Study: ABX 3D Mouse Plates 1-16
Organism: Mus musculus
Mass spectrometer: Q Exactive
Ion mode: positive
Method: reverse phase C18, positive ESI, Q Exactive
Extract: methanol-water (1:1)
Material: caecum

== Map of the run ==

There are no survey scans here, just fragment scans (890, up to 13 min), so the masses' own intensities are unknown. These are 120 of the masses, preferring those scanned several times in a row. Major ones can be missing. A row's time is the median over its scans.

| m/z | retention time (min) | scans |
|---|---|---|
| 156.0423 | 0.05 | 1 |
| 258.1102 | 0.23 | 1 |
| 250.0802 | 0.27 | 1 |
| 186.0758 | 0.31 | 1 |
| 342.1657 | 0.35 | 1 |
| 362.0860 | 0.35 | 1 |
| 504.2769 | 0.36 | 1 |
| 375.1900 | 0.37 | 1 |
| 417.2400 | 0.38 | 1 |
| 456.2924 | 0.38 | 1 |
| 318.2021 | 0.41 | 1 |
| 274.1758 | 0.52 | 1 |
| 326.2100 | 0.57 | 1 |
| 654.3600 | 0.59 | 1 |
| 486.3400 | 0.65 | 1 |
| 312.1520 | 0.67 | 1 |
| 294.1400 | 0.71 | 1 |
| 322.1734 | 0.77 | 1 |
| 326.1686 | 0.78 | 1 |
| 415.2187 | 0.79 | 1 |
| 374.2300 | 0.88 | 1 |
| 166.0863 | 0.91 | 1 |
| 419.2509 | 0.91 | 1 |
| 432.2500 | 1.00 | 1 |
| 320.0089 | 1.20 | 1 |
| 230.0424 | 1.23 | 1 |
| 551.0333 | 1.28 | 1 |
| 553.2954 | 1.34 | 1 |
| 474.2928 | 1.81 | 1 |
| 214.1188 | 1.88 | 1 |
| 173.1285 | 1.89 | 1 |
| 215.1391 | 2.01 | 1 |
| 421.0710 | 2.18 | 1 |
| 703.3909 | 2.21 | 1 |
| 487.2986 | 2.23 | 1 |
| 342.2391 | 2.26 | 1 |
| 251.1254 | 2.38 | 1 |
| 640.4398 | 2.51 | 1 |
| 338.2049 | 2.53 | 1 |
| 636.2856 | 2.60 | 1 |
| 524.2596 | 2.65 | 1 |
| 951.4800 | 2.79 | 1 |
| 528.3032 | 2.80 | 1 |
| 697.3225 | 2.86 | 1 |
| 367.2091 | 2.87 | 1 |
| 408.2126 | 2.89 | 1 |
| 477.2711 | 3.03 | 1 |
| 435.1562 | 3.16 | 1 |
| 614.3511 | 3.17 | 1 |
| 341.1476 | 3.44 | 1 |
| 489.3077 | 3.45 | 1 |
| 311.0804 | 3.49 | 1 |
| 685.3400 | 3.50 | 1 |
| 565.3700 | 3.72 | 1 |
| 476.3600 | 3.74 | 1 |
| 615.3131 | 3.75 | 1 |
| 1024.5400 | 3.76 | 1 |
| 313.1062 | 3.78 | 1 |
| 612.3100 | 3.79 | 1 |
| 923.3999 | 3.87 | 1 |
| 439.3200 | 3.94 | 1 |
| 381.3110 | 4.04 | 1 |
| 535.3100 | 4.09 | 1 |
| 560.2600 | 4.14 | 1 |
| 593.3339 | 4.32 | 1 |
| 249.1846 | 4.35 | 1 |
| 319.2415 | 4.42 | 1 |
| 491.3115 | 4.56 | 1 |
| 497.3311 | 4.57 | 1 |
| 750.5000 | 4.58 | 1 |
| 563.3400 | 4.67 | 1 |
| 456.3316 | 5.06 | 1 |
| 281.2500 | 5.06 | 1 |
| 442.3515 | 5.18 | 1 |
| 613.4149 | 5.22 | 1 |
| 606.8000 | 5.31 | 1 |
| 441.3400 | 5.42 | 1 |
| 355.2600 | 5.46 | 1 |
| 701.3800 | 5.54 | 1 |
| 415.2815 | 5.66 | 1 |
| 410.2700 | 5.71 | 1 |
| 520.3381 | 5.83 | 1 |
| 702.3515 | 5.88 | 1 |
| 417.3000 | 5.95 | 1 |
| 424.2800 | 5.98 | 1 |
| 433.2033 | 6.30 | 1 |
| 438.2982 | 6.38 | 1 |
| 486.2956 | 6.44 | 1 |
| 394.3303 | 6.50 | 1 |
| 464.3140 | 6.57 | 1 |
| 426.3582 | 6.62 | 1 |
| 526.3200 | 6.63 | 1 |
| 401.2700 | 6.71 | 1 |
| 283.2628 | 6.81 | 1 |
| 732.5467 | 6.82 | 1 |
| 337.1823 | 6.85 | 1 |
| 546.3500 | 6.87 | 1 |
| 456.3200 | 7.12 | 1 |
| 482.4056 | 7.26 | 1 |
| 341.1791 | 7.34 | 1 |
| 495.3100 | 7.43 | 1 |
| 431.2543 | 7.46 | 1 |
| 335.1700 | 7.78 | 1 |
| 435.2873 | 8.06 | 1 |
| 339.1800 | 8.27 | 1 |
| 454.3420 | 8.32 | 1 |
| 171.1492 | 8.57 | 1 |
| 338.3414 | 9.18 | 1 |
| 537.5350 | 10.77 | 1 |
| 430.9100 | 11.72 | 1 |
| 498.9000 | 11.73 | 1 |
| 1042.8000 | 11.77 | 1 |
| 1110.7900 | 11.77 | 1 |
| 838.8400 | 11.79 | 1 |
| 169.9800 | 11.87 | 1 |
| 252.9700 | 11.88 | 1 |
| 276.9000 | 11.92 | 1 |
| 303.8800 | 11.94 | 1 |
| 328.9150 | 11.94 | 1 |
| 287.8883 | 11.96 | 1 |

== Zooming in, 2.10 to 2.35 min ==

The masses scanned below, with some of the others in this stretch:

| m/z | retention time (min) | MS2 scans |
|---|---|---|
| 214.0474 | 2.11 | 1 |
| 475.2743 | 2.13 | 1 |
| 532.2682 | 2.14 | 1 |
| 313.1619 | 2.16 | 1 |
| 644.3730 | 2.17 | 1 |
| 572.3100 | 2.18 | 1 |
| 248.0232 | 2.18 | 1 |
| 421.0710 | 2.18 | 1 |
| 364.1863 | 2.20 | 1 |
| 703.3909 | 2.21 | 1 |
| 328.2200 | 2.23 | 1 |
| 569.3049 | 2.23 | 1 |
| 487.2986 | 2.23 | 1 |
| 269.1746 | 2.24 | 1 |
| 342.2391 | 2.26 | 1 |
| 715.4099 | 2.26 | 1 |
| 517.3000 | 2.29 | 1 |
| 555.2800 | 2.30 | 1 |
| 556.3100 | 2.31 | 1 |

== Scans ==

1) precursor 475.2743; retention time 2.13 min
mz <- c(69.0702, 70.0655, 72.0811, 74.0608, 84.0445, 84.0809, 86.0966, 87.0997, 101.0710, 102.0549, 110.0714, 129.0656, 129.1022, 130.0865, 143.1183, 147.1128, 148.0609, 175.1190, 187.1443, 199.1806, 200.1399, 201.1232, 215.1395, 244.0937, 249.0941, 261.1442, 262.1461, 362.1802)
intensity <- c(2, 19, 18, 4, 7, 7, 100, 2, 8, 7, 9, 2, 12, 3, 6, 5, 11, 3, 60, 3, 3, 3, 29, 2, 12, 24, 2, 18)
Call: Ion C21H39N4O8+, likely [M+H]+ of C21H38N4O8; structure open. Estimated probability 0.88.
Assigned peaks:
70.0655 C4H8N+
72.0811 C4H10N+
74.0608 C3H8NO+
84.0445 C4H6NO+
84.0809 C5H10N+
86.0966 C5H12N+
101.0710 C4H9N2O+
102.0549 C4H8NO2+
110.0714 C5H8N3+
129.1022 C6H13N2O+
143.1183 C7H15N2O+
147.1128 C6H15N2O2+
148.0609 C5H10NO4+
187.1443 C9H19N2O2+
215.1395 C10H19N2O3+
261.1442 C11H21N2O5+

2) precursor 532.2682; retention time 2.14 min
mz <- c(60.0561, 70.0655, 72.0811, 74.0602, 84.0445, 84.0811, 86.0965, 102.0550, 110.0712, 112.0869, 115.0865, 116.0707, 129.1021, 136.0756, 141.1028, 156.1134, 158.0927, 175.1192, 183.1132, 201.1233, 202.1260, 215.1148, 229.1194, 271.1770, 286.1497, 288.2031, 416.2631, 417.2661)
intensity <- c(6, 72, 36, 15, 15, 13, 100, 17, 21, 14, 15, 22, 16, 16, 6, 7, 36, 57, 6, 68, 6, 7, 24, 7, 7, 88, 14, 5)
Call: By mass alone: 158.0927 C6H12N3O2+, 156.1134 C7H14N3O+, 141.1028 C7H13N2O+, 116.0707 C5H10NO2+, 115.0865 C5H11N2O+, 112.0869 C5H10N3+, 110.0712 C5H8N3+, 102.0550 C4H8NO2+, 86.0965 C5H12N+, 84.0811 C5H10N+, 84.0445 C4H6NO+, 74.0602 C3H8NO+, 72.0811 C4H10N+, 70.0655 C4H8N+. Formula: undetermined. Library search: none.

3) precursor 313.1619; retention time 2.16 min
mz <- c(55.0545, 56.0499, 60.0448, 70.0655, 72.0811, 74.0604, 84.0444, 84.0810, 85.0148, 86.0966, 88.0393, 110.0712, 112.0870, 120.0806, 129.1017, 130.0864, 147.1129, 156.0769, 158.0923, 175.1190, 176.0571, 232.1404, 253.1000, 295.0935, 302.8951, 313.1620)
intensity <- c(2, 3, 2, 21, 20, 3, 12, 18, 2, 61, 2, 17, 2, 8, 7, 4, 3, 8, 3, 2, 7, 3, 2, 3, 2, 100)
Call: By mass alone: 156.0769 C6H10N3O2+, 147.1129 C6H15N2O2+, 130.0864 C6H12NO2+, 120.0806 C8H10N+, 110.0712 C5H8N3+, 86.0966 C5H12N+, 84.0810 C5H10N+, 84.0444 C4H6NO+, 74.0604 C3H8NO+, 72.0811 C4H10N+, 70.0655 C4H8N+. Candidate ion formulas, none certain: C12H21N6O4+ 0.22. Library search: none.

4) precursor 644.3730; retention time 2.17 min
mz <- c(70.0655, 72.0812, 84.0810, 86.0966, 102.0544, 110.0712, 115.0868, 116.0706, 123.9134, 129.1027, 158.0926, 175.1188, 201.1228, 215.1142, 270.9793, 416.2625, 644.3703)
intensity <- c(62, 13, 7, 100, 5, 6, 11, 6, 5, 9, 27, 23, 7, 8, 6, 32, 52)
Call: Ion C27H50N9O9+, likely [M+H]+ of C27H49N9O9; structure open. Estimated probability 0.96.
Assigned peaks:
70.0655 C4H8N+
72.0812 C4H10N+
84.0810 C5H10N+
86.0966 C5H12N+
102.0544 C4H8NO2+
110.0712 C5H8N3+
115.0868 C5H11N2O+
116.0706 C5H10NO2+
129.1027 C6H13N2O+
158.0926 C6H12N3O2+
175.1188 C6H15N4O2+
201.1228 C9H17N2O3+
215.1142 C8H15N4O3+
644.3703 precursor

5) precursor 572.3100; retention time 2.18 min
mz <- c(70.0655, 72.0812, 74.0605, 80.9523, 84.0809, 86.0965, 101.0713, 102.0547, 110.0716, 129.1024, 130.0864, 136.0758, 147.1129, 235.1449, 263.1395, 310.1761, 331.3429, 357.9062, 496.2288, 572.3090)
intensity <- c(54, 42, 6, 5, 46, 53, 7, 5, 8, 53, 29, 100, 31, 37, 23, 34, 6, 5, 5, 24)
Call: Tentative composition C26H46N5O7S+. This ion alone may not settle the call. Estimated probability 0.60.
Assigned peaks:
70.0655 C4H8N+
72.0812 C4H10N+
74.0605 C3H8NO+
84.0809 C5H10N+
86.0965 C5H12N+
101.0713 C4H9N2O+
102.0547 C4H8NO2+
110.0716 C5H8N3+
129.1024 C6H13N2O+
130.0864 C6H12NO2+
136.0758 C8H10NO+
147.1129 C6H15N2O2+
235.1449 C13H19N2O2+
263.1395 C14H19N2O3+
310.1761 C15H24N3O4+
572.3090 precursor

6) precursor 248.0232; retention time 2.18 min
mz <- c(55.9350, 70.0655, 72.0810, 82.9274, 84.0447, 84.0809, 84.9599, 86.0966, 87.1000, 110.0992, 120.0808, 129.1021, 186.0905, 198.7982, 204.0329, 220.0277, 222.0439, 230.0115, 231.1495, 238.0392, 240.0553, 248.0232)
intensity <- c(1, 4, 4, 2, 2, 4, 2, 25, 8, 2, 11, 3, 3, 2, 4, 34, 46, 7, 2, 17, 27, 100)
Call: Likely calcium adduct ion: CaC10H10NO4+. Estimated probability 0.82.

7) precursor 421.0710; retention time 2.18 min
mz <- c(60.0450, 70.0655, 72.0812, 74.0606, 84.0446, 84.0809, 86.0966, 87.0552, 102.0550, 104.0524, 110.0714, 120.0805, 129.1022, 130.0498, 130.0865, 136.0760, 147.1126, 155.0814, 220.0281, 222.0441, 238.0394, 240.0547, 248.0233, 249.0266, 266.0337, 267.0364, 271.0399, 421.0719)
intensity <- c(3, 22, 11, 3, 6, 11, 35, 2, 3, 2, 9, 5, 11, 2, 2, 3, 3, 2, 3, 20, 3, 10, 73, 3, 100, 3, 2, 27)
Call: By mass alone: 120.0805 C8H10N+, 110.0714 C5H8N3+, 86.0966 C5H12N+, 84.0809 C5H10N+, 84.0446 C4H6NO+, 72.0812 C4H10N+, 70.0655 C4H8N+. Candidate ion formulas, none certain: C18H17N2O8S+ 0.22. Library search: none.

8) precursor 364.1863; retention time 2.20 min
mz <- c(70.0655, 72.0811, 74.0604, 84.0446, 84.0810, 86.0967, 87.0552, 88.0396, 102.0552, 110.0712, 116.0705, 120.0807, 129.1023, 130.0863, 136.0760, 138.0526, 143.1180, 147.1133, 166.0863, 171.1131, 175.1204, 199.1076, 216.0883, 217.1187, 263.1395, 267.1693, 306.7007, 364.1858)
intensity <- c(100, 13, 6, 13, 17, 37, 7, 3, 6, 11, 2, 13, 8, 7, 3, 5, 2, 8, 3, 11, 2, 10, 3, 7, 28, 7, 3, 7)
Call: Likely Thr-Pro-Phe, CC(O)C(N)C(=O)N1CCCC1C(=O)NC(Cc1ccccc1)C(=O)O or a close isomer (C18H25N3O5, [M+H]+). Estimated probability 0.72. Likely class: Polypeptides.
Assigned peaks:
70.0655 C4H8N+
72.0811 C4H10N+
74.0604 C3H8NO+
84.0446 C4H6NO+
84.0810 C5H10N+
86.0967 C5H12N+
87.0552 C3H7N2O+
102.0552 C4H8NO2+
110.0712 C5H8N3+
120.0807 C8H10N+
129.1023 C6H13N2O+
130.0863 C6H12NO2+
147.1133 C6H15N2O2+
171.1131 C8H15N2O2+
199.1076 C9H15N2O3+
217.1187 C9H17N2O4+
263.1395 C14H19N2O3+
364.1858 precursor

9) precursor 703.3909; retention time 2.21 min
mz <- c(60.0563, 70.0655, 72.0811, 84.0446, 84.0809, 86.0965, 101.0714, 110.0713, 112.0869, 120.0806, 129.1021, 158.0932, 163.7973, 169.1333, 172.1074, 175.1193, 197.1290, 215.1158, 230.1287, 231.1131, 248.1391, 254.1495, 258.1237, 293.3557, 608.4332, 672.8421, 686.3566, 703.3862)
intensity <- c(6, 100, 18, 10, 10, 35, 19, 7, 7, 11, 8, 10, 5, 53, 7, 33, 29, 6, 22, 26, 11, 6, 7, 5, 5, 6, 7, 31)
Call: By mass alone: 172.1074 C7H14N3O2+, 120.0806 C8H10N+, 112.0869 C5H10N3+, 110.0713 C5H8N3+, 101.0714 C4H9N2O+, 86.0965 C5H12N+, 84.0809 C5H10N+, 84.0446 C4H6NO+, 72.0811 C4H10N+, 70.0655 C4H8N+. Formula: undetermined. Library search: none.

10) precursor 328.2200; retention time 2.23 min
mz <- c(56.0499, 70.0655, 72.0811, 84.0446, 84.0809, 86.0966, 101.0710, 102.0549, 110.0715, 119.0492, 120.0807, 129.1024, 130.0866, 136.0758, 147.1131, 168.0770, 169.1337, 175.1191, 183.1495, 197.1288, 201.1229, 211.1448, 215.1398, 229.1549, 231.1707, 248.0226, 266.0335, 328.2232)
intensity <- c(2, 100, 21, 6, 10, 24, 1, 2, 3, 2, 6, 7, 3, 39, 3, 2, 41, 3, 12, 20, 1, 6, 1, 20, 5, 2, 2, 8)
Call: Ion C16H30N3O4+, likely [M+H]+ of C16H29N3O4; structure open. Estimated probability 0.71.
Chance of each structure for C16H29N3O4 [M+H]+:
CCC(C)C(NC(=O)C1CCCN1C(=O)C(N)C(C)C)C(=O)O 5%
Diprotin B, CC(C)CC(NC(=O)C1CCCN1C(=O)C(N)C(C)C)C(=O)O 5%
Ile-Pro-Val, CCC(C)C(N)C(=O)N1CCCC1C(=O)NC(C(=O)O)C(C)C 5%
not listed 85%
Assigned peaks:
70.0655 C4H8N+
72.0811 C4H10N+
84.0446 C4H6NO+
84.0809 C5H10N+
86.0966 C5H12N+
120.0807 C8H10N+
129.1024 C6H13N2O+
136.0758 C8H10NO+
169.1337 C9H17N2O+
183.1495 C10H19N2O+
197.1288 C10H17N2O2+
211.1448 C11H19N2O2+
229.1549 C11H21N2O3+
231.1707 C11H23N2O3+
328.2232 precursor

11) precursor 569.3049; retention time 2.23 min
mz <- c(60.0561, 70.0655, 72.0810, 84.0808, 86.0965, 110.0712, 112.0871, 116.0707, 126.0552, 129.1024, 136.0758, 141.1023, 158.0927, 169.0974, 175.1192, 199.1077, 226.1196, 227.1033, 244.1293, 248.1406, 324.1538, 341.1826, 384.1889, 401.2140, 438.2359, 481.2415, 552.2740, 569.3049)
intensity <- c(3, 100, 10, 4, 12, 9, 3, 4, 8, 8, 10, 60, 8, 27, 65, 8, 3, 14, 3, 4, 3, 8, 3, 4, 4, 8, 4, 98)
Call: Ion C24H41N8O8+, likely [M+H]+ of C24H40N8O8; structure open. Estimated probability 0.93. Likely class: Polypeptides.
Chance of each structure for C24H40N8O8 [M+H]+:
CC(N)C(=O)N1CCCC1C(=O)N1CCCC1C(=O)NC(CCC(=O)O)C(=O)NC(CCCNC(=N)N)C(=O)O (in silico) 17%
not listed 83%
Assigned peaks:
70.0655 C4H8N+
72.0810 C4H10N+
84.0808 C5H10N+
86.0965 C5H12N+
110.0712 C5H8N3+
116.0707 C5H10NO2+
126.0552 C6H8NO2+
129.1024 C6H13N2O+
136.0758 C8H10NO+
141.1023 C7H13N2O+
158.0927 C6H12N3O2+
169.0974 C8H13N2O2+
175.1192 C6H15N4O2+
199.1077 C9H15N2O3+
248.1406 C13H18N3O2+
341.1826 C15H25N4O5+
481.2415 C21H33N6O7+
569.3049 precursor

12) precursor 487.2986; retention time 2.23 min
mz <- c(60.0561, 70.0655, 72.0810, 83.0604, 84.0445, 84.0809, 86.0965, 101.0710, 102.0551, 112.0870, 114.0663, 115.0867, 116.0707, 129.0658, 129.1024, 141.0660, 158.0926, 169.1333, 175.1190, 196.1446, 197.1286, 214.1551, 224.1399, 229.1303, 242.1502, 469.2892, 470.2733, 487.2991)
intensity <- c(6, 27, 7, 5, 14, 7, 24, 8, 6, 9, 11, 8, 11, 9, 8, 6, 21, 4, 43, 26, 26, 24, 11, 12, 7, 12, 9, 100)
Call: Ion C20H39N8O6+, likely [M+H]+ of C20H38N8O6; structure open. Estimated probability 0.89. Likely class: Polypeptides.
Assigned peaks:
70.0655 C4H8N+
72.0810 C4H10N+
83.0604 C4H7N2+
84.0445 C4H6NO+
84.0809 C5H10N+
86.0965 C5H12N+
101.0710 C4H9N2O+
102.0551 C4H8NO2+
112.0870 C5H10N3+
114.0663 C4H8N3O+
115.0867 C5H11N2O+
116.0707 C5H10NO2+
129.0658 C5H9N2O2+
129.1024 C6H13N2O+
141.0660 C6H9N2O2+
158.0926 C6H12N3O2+
169.1333 C9H17N2O+
175.1190 C6H15N4O2+
196.1446 C10H18N3O+
197.1286 C10H17N2O2+
214.1551 C10H20N3O2+
224.1399 C11H18N3O2+
229.1303 C9H17N4O3+
242.1502 C11H20N3O3+
469.2892 C20H37N8O5+
470.2733 C20H36N7O6+
487.2991 precursor

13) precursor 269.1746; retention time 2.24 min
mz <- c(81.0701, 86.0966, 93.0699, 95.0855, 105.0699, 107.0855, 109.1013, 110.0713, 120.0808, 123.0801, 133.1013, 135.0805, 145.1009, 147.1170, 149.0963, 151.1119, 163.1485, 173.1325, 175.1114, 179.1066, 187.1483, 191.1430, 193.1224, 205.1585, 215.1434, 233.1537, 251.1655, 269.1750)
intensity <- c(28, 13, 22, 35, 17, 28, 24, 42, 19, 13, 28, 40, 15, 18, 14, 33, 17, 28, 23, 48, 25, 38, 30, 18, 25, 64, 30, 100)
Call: Mass differences fit H2O to 251.1655, 2 H2O to 233.1537, 3 H2O to 215.1434, CH2O2 + H2O to 205.1585. By mass alone: 163.1485 C12H19+, 151.1119 C10H15O+, 149.0963 C10H13O+, 147.1170 C11H15+, 135.0805 C9H11O+, 133.1013 C10H13+, 120.0808 C8H10N+, 110.0713 C5H8N3+, 109.1013 C8H13+, 107.0855 C8H11+, 105.0699 C8H9+, 95.0855 C7H11+, 93.0699 C7H9+, 86.0966 C5H12N+, 81.0701 C6H9+. Formula: undetermined. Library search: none.

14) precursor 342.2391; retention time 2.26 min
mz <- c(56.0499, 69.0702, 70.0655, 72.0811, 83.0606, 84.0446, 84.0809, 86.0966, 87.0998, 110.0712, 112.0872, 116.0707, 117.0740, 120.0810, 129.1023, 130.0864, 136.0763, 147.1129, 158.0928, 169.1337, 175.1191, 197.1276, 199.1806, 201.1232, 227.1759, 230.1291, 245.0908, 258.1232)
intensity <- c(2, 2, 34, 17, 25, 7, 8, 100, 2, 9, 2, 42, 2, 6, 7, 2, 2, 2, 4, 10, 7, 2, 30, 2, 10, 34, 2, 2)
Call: Tentatively Leu-Ile-Pro, CCC(C)C(NC(=O)C(N)CC(C)C)C(=O)N1CCCC1C(=O)O or a related isomer (C17H31N3O4, [M+H]+). Estimated probability 0.51.
Assigned peaks:
70.0655 C4H8N+
72.0811 C4H10N+
83.0606 C4H7N2+
84.0446 C4H6NO+
84.0809 C5H10N+
86.0966 C5H12N+
110.0712 C5H8N3+
116.0707 C5H10NO2+
120.0810 C8H10N+
129.1023 C6H13N2O+
158.0928 C6H12N3O2+
169.1337 C9H17N2O+
199.1806 C11H23N2O+
227.1759 C12H23N2O2+

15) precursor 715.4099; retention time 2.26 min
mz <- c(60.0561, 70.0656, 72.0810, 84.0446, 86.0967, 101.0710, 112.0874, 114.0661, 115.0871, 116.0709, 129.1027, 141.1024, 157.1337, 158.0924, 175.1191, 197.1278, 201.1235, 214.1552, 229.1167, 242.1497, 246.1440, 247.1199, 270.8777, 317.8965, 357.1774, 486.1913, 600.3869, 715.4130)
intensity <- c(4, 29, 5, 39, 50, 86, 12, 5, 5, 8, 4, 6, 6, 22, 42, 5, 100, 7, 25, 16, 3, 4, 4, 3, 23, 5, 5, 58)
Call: Ion C30H55N10O10+, likely [M+H]+ of C30H54N10O10; structure open. Estimated probability 0.95. Likely class: Polypeptides.
Assigned peaks:
70.0656 C4H8N+
72.0810 C4H10N+
84.0446 C4H6NO+
86.0967 C5H12N+
101.0710 C4H9N2O+
112.0874 C5H10N3+
114.0661 C4H8N3O+
115.0871 C5H11N2O+
116.0709 C5H10NO2+
129.1027 C6H13N2O+
141.1024 C7H13N2O+
157.1337 C8H17N2O+
158.0924 C6H12N3O2+
175.1191 C6H15N4O2+
197.1278 C10H17N2O2+
201.1235 C9H17N2O3+
214.1552 C10H20N3O2+
242.1497 C11H20N3O3+
715.4130 precursor

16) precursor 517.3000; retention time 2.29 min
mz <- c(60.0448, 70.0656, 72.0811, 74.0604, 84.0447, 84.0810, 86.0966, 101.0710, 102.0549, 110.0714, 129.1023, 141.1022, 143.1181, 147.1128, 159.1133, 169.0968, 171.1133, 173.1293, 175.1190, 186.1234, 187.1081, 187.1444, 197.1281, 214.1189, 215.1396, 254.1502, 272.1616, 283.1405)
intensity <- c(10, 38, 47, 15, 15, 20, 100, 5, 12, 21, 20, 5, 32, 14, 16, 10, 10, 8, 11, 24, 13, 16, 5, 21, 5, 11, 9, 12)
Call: Ion C22H41N6O8+, likely [M+H]+ of C22H40N6O8; structure open. A better scan would help confirm this. Estimated probability 0.83.
Assigned peaks:
60.0448 C2H6NO+
70.0656 C4H8N+
72.0811 C4H10N+
74.0604 C3H8NO+
84.0447 C4H6NO+
84.0810 C5H10N+
86.0966 C5H12N+
101.0710 C4H9N2O+
102.0549 C4H8NO2+
110.0714 C5H8N3+
129.1023 C6H13N2O+
141.1022 C7H13N2O+
143.1181 C7H15N2O+
147.1128 C6H15N2O2+
159.1133 C7H15N2O2+
169.0968 C8H13N2O2+
171.1133 C8H15N2O2+
173.1293 C8H17N2O2+
175.1190 C6H15N4O2+
186.1234 C8H16N3O2+
187.1081 C8H15N2O3+
187.1444 C9H19N2O2+
197.1281 C10H17N2O2+
214.1189 C9H16N3O3+
215.1396 C10H19N2O3+
254.1502 C12H20N3O3+
272.1616 C12H22N3O4+
283.1405 C12H19N4O4+

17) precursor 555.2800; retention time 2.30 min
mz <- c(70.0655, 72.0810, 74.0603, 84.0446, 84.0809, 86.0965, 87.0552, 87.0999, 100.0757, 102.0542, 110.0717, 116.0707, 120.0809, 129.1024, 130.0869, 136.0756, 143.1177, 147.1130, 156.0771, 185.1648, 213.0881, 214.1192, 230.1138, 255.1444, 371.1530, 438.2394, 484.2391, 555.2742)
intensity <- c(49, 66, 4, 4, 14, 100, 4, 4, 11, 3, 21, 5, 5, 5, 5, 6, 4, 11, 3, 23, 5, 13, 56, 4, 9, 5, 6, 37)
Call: By mass alone: 147.1130 C6H15N2O2+, 120.0809 C8H10N+, 100.0757 C5H10NO+, 86.0965 C5H12N+, 84.0809 C5H10N+, 72.0810 C4H10N+, 70.0655 C4H8N+. Formula: undetermined. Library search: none.

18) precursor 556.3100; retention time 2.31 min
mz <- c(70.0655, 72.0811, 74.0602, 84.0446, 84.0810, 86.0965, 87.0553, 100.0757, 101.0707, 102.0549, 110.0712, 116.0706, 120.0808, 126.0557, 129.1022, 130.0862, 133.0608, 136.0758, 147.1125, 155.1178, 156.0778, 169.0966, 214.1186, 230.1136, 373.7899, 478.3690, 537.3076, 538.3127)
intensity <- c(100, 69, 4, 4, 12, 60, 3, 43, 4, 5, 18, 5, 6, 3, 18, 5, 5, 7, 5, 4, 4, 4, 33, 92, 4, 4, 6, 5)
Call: Ion C24H42N7O8+, likely [M+H]+ of C24H41N7O8; structure open. Estimated probability 0.95. Likely class: Polypeptides.
Assigned peaks:
70.0655 C4H8N+
72.0811 C4H10N+
84.0446 C4H6NO+
84.0810 C5H10N+
86.0965 C5H12N+
100.0757 C5H10NO+
102.0549 C4H8NO2+
110.0712 C5H8N3+
116.0706 C5H10NO2+
120.0808 C8H10N+
129.1022 C6H13N2O+
130.0862 C6H12NO2+
133.0608 C4H9N2O3+
136.0758 C8H10NO+
147.1125 C6H15N2O2+
156.0778 C6H10N3O2+
169.0966 C8H13N2O2+
214.1186 C9H16N3O3+
230.1136 C9H16N3O4+

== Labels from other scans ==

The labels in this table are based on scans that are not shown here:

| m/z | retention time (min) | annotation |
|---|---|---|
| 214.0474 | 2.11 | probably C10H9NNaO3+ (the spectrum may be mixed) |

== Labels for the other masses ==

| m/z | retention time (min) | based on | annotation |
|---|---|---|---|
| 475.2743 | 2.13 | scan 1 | probably C21H38N4O8 [M+H]+ |
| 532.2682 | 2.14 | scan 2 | unassigned |
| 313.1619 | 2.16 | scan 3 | unassigned |
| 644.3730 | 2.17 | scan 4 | probably C27H49N9O9 [M+H]+ |
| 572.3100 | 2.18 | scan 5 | tentatively C26H46N5O7S+ |
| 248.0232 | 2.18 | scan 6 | probably a calcium adduct ion |
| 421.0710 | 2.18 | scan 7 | unassigned |
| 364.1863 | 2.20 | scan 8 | likely Thr-Pro-Phe or an isomer, C18H25N3O5 [M+H]+ |
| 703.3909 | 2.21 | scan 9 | unassigned |
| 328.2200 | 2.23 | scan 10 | probably C16H29N3O4 [M+H]+ |
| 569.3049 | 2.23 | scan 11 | probably C24H40N8O8 [M+H]+ |
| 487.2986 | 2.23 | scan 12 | probably C20H38N8O6 [M+H]+ |
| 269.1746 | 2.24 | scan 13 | unassigned |
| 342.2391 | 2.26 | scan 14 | tentatively Leu-Ile-Pro or an isomer, C17H31N3O4 [M+H]+ |
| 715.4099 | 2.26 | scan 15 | probably C30H54N10O10 [M+H]+ |
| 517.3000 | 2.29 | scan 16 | probably C22H40N6O8 [M+H]+ |
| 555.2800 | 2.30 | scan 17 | unassigned |
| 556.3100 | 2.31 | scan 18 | probably C24H41N7O8 [M+H]+ |